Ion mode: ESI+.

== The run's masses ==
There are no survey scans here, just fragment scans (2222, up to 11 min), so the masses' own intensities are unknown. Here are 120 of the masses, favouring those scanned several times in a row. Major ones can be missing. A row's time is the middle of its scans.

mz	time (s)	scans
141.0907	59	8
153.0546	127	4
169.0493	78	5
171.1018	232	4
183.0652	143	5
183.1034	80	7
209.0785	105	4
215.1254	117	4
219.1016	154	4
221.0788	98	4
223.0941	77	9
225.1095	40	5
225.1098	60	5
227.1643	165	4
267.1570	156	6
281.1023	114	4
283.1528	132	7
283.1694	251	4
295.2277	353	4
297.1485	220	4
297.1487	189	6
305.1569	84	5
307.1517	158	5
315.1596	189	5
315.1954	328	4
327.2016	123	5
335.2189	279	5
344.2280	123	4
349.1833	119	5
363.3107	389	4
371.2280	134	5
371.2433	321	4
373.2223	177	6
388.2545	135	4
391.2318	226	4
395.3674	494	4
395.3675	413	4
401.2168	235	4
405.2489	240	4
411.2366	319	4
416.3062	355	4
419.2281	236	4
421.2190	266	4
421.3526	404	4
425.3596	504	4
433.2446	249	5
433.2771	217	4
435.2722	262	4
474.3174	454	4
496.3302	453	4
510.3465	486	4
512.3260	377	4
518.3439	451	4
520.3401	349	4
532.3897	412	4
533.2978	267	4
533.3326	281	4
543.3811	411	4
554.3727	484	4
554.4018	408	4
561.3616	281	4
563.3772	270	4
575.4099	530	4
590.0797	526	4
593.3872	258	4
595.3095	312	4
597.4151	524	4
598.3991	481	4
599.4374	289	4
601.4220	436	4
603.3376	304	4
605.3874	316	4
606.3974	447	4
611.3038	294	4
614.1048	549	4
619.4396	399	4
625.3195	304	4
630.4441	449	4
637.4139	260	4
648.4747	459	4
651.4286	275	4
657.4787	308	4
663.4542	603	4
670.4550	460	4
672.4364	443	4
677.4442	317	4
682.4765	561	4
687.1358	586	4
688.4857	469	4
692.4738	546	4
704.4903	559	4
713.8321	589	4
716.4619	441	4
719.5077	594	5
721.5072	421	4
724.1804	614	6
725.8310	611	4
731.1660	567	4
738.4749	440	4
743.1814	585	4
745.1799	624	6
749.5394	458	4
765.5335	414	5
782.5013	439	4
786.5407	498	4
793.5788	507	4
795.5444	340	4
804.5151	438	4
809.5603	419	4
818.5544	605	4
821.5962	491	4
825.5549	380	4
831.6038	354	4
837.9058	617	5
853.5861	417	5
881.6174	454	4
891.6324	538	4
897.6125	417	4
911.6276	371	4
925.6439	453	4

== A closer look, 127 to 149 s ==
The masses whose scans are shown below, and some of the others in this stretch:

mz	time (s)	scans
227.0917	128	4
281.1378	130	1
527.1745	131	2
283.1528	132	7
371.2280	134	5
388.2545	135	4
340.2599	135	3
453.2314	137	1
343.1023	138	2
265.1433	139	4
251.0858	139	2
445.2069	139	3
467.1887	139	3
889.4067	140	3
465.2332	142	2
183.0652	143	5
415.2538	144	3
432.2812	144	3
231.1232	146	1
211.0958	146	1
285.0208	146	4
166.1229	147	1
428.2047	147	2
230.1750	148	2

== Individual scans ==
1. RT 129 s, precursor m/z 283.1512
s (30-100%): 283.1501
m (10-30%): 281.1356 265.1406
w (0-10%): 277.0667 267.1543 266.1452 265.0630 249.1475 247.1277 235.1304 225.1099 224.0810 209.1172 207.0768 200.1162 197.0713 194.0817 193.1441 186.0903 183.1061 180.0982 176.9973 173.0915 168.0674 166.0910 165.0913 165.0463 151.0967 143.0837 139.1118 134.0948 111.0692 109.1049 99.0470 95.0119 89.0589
Best ion formula, uncertain: C13H24NaO5+. This scan alone may not settle the call.

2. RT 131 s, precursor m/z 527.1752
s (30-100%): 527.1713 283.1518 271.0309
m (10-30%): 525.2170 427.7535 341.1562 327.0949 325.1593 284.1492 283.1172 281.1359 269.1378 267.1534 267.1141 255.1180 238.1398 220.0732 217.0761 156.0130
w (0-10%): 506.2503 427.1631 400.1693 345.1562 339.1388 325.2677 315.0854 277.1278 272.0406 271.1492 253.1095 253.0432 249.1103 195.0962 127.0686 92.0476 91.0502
Best ion formula, uncertain: C22H32NaO13+. This scan alone may not settle the call.

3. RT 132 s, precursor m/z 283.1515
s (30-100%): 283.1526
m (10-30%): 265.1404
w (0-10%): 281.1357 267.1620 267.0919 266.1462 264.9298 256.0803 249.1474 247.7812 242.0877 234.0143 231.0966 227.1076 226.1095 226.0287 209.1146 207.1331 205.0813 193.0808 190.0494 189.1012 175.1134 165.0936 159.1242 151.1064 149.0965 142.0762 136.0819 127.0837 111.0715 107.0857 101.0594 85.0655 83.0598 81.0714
Best ion formula, uncertain: C13H24NaO5+.

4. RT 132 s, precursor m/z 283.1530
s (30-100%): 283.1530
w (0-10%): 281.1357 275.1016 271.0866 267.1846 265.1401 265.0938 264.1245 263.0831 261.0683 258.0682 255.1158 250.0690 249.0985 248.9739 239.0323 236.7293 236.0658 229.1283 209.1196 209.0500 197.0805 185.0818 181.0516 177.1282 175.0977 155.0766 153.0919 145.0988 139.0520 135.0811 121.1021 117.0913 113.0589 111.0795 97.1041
Best ion formula, uncertain: C15H23O5+. This scan alone may not settle the call.

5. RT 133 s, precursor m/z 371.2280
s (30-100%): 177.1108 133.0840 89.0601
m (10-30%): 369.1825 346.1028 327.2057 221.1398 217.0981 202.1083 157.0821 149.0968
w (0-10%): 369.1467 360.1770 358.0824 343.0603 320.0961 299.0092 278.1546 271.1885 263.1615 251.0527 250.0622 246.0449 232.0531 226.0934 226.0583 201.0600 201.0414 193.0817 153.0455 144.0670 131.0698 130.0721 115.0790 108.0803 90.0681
The ion is C16H35O9+. This scan alone may not settle the call. Some main peaks are unassigned, so the spectrum may be mixed.

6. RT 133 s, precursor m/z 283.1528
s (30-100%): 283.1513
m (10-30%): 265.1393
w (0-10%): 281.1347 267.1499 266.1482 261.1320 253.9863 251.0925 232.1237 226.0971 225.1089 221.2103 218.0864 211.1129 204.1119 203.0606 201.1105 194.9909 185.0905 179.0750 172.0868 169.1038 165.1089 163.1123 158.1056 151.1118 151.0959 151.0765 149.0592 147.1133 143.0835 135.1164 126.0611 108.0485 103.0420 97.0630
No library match. No formula scored well. Low-mass fragments fit 172.0868 C10H10N3+, 163.1123 C11H15O+, 151.1118 C10H15O+, 135.1164 C10H15+.

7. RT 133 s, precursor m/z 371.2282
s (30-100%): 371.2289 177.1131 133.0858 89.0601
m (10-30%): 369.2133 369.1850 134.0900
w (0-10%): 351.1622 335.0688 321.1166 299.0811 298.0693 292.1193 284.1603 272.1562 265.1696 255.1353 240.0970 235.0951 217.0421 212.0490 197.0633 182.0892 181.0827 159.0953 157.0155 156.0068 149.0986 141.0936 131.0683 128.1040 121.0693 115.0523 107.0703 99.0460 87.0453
Best ion formula, uncertain: C16H35O9+.

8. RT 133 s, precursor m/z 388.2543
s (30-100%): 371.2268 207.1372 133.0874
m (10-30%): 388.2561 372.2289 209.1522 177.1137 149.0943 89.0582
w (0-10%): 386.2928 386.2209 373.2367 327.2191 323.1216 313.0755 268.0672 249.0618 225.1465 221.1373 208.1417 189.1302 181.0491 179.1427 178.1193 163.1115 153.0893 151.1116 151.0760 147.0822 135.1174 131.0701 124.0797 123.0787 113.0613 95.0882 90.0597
Tentatively Octaethylene glycol, OCCOCCOCCOCCOCCOCCOCCOCCO (C16H34O9, [M+NH4]+). This scan alone may not settle the call.
Peak assignments:
  131.0701 = C6H11O3+
  135.1174 = C10H15+
  151.0760 = C9H11O2+
  151.1116 = C10H15O+
  163.1115 = C11H15O+
  179.1427 = C12H19O+
  181.0491 = C9H9O4+
  207.1372 = C13H19O2+
  371.2268 = C16H35O9+ (NH3 lost)
  388.2561 = precursor
Structure candidates for C16H34O9 [M+NH4]+, most likely first:
  Octaethylene glycol, OCCOCCOCCOCCOCCOCCOCCOCCO (56%)
  none of these (44%)

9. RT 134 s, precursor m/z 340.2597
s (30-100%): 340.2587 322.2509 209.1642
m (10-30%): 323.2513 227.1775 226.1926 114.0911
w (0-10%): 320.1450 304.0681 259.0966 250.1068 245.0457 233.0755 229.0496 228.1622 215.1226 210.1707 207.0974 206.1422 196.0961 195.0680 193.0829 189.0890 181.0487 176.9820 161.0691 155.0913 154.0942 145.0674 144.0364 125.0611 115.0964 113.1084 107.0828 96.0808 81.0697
Best ion formula, uncertain: C18H34N3O3+. This scan alone may not settle the call.

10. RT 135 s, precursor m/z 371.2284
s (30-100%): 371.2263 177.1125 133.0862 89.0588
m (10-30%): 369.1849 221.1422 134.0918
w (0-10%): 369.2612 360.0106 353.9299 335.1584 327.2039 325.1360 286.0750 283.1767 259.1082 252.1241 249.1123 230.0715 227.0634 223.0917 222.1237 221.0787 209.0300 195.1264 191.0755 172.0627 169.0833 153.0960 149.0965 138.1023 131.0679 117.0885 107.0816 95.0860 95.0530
Appears at about the same time as scan 8, and the two masses fit one molecule, C16H34O9, as [M+NH4]+ there and [M+H]+ here. The ion is then C16H35O9+.
Peak assignments:
  89.0588 = C4H9O2+
  133.0862 = C6H13O3+
  149.0965 = C10H13O+
  177.1125 = C8H17O4+ (C8H18O5 lost)
  371.2263 = precursor

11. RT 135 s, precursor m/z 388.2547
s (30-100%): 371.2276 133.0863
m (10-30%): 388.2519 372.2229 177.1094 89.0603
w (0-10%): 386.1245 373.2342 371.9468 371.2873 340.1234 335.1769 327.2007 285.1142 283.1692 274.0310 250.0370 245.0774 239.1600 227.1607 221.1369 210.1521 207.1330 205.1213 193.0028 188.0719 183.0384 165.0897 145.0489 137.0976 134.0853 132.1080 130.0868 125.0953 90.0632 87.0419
Likely Octaethylene glycol, OCCOCCOCCOCCOCCOCCOCCOCCO (C16H34O9, [M+NH4]+). Likely class: Organooxygen compounds.
Peak assignments:
  89.0603 = C4H9O2+ from *CCOCCO
  133.0863 = C6H13O3+ from *CCOCCOCCO
  371.2276 = C16H35O9+ (NH3 lost)
  372.2229 = C15H34NO9+ (CH4 lost)
  388.2519 = precursor
Structure candidates for C16H34O9 [M+NH4]+, most likely first:
  Octaethylene glycol, OCCOCCOCCOCCOCCOCCOCCOCCO (87%)
  none of these (13%)

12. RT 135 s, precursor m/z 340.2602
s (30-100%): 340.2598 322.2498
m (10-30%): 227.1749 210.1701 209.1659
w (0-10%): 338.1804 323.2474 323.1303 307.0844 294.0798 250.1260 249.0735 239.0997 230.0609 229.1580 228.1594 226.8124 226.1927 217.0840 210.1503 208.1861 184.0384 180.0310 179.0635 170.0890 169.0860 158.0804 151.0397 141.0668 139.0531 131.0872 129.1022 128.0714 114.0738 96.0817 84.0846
Ion C18H34N3O3+, likely [M+H]+ of C18H33N3O3; structure open. This scan alone may not settle the call.
Peak assignments:
  96.0817 = C6H10N+
  128.0714 = C6H10NO2+
  129.1022 = C6H13N2O+
  151.0397 = C8H7O3+
  158.0804 = C7H12NO3+ (C11H22N2 lost)
  169.0860 = C9H13O3+ (C9H21N3 lost)
  227.1749 = C12H23N2O2+ (C6H11NO lost)
  228.1594 = C12H22NO3+ (C6H12N2 lost)
  229.1580 = C16H21O+
  322.2498 = C18H32N3O2+ (H2O lost)
  340.2598 = precursor

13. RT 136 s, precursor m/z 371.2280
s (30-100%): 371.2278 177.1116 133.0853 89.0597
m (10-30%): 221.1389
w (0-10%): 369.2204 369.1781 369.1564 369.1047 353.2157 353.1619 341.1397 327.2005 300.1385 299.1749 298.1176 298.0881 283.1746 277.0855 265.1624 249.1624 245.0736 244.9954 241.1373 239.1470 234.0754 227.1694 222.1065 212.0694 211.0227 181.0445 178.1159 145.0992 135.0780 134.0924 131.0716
Elutes with scan 11, and together they fit one molecule, C16H34O9, as [M+NH4]+ there and [M+H]+ here. Likely Octaethylene glycol, OCCOCCOCCOCCOCCOCCOCCOCCO (C16H34O9, [M+H]+). Likely class: Organooxygen compounds.
Peak assignments:
  89.0597 = C4H9O2+ from *CCOCCO
  133.0853 = C6H13O3+ from *CCOCCOCCO
  177.1116 = C8H17O4+ from *CCOCCOCCOCCO
  221.1389 = C10H21O5+ from *CCOCCOCCOCCOCCO
  283.1746 = C12H27O7+ from *OCCOCCOCCOCCOCCOCCO
  327.2005 = C14H31O8+ (C2H4O lost)
  353.2157 = C16H33O8+ (H2O lost)
  371.2278 = precursor
Structure candidates for C16H34O9 [M+H]+, most likely first:
  Octaethylene glycol, OCCOCCOCCOCCOCCOCCOCCOCCO (82%)
  none of these (18%)

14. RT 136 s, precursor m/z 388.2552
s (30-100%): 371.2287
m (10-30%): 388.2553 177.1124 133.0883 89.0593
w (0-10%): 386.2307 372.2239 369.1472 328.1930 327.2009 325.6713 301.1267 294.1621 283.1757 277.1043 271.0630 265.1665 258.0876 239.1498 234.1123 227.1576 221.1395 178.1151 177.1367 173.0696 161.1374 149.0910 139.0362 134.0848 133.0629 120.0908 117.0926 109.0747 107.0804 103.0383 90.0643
Likely Octaethylene glycol, OCCOCCOCCOCCOCCOCCOCCOCCO (C16H34O9, [M+NH4]+). Likely class: Organooxygen compounds.
Peak assignments:
  89.0593 = C4H9O2+ from *CCOCCO
  103.0383 = C4H7O3+
  177.1124 = C8H17O4+ from *CCOCCOCCOCCO
  239.1498 = C10H23O6+ from *OCCOCCOCCOCCOCCO
  283.1757 = C12H27O7+ from *OCCOCCOCCOCCOCCOCCO
  327.2009 = C14H31O8+ from *OCCOCCOCCOCCOCCOCCOCCO
  371.2287 = C16H35O9+ (NH3 lost)
  388.2553 = precursor
Structure candidates for C16H34O9 [M+NH4]+, most likely first:
  Octaethylene glycol, OCCOCCOCCOCCOCCOCCOCCOCCO (86%)
  none of these (14%)

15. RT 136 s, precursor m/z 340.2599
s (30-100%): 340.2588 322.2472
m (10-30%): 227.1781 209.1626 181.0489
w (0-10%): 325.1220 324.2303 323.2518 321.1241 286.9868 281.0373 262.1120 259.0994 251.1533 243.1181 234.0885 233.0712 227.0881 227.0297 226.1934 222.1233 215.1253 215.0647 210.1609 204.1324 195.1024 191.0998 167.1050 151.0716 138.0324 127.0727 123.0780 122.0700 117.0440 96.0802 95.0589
Best ion formula, uncertain: C18H34N3O3+. This scan alone may not settle the call.

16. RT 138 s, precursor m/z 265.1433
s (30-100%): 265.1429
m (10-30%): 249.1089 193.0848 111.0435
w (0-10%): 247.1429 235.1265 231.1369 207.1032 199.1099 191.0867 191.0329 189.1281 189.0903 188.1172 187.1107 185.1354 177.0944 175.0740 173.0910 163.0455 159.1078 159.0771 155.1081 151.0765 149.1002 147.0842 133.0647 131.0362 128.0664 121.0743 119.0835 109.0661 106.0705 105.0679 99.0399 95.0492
The ion is C15H21O4+.

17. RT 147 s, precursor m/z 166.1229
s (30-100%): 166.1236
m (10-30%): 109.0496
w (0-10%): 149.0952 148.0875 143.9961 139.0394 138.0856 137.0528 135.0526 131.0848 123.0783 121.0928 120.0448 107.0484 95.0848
The ion is C10H16NO+.

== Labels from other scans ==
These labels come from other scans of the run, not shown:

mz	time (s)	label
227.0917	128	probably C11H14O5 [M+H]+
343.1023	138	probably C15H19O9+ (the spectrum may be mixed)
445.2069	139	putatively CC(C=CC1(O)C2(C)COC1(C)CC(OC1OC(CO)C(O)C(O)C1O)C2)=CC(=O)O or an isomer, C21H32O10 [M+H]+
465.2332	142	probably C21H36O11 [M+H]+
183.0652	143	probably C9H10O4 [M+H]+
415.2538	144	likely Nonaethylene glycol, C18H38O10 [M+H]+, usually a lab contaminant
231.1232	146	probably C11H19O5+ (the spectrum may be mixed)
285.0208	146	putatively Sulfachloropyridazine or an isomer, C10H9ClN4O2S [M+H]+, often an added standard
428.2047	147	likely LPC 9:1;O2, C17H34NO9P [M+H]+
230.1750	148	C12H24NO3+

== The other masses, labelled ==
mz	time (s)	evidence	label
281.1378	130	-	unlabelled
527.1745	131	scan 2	tentatively C22H32NaO13+
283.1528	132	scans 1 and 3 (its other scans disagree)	tentatively C13H24NaO5+
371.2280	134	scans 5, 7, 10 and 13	likely Octaethylene glycol, C16H34O9 [M+H]+, usually a lab contaminant
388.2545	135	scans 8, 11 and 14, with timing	probably [M+NH4]+ of the molecule that gives 371.2280 (likely Octaethylene glycol), usually a lab contaminant
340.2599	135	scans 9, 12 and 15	probably C18H33N3O3 [M+H]+
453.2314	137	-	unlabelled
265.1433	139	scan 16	probably C15H21O4+
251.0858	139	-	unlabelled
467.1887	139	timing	probably [M+Na]+ of the molecule that gives 445.2069 (C21H32O10)
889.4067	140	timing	probably [2M+H]+ of the molecule that gives 445.2069 (C21H32O10)
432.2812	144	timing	probably [M+NH4]+ of the molecule that gives 415.2538 (likely Nonaethylene glycol), usually a lab contaminant
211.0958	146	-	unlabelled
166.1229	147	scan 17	probably C10H16NO+

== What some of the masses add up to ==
- At 134 s, 2 masses probably come from one molecule, likely Octaethylene glycol (C16H34O9), usually a lab contaminant: 371.2280 [M+H]+ and 388.2545 [M+NH4]+.
- At 139 s, 3 masses probably come from one molecule, putatively CC(C=CC1(O)C2(C)COC1(C)CC(OC1OC(CO)C(O)C(O)C1O)C2)=CC(=O)O or an isomer (C21H32O10): 445.2069 [M+H]+, 467.1887 [M+Na]+ and 889.4067 [2M+H]+.
- At 144 s, 2 masses probably come from one molecule, likely Nonaethylene glycol (C18H38O10), usually a lab contaminant: 415.2538 [M+H]+ and 432.2812 [M+NH4]+.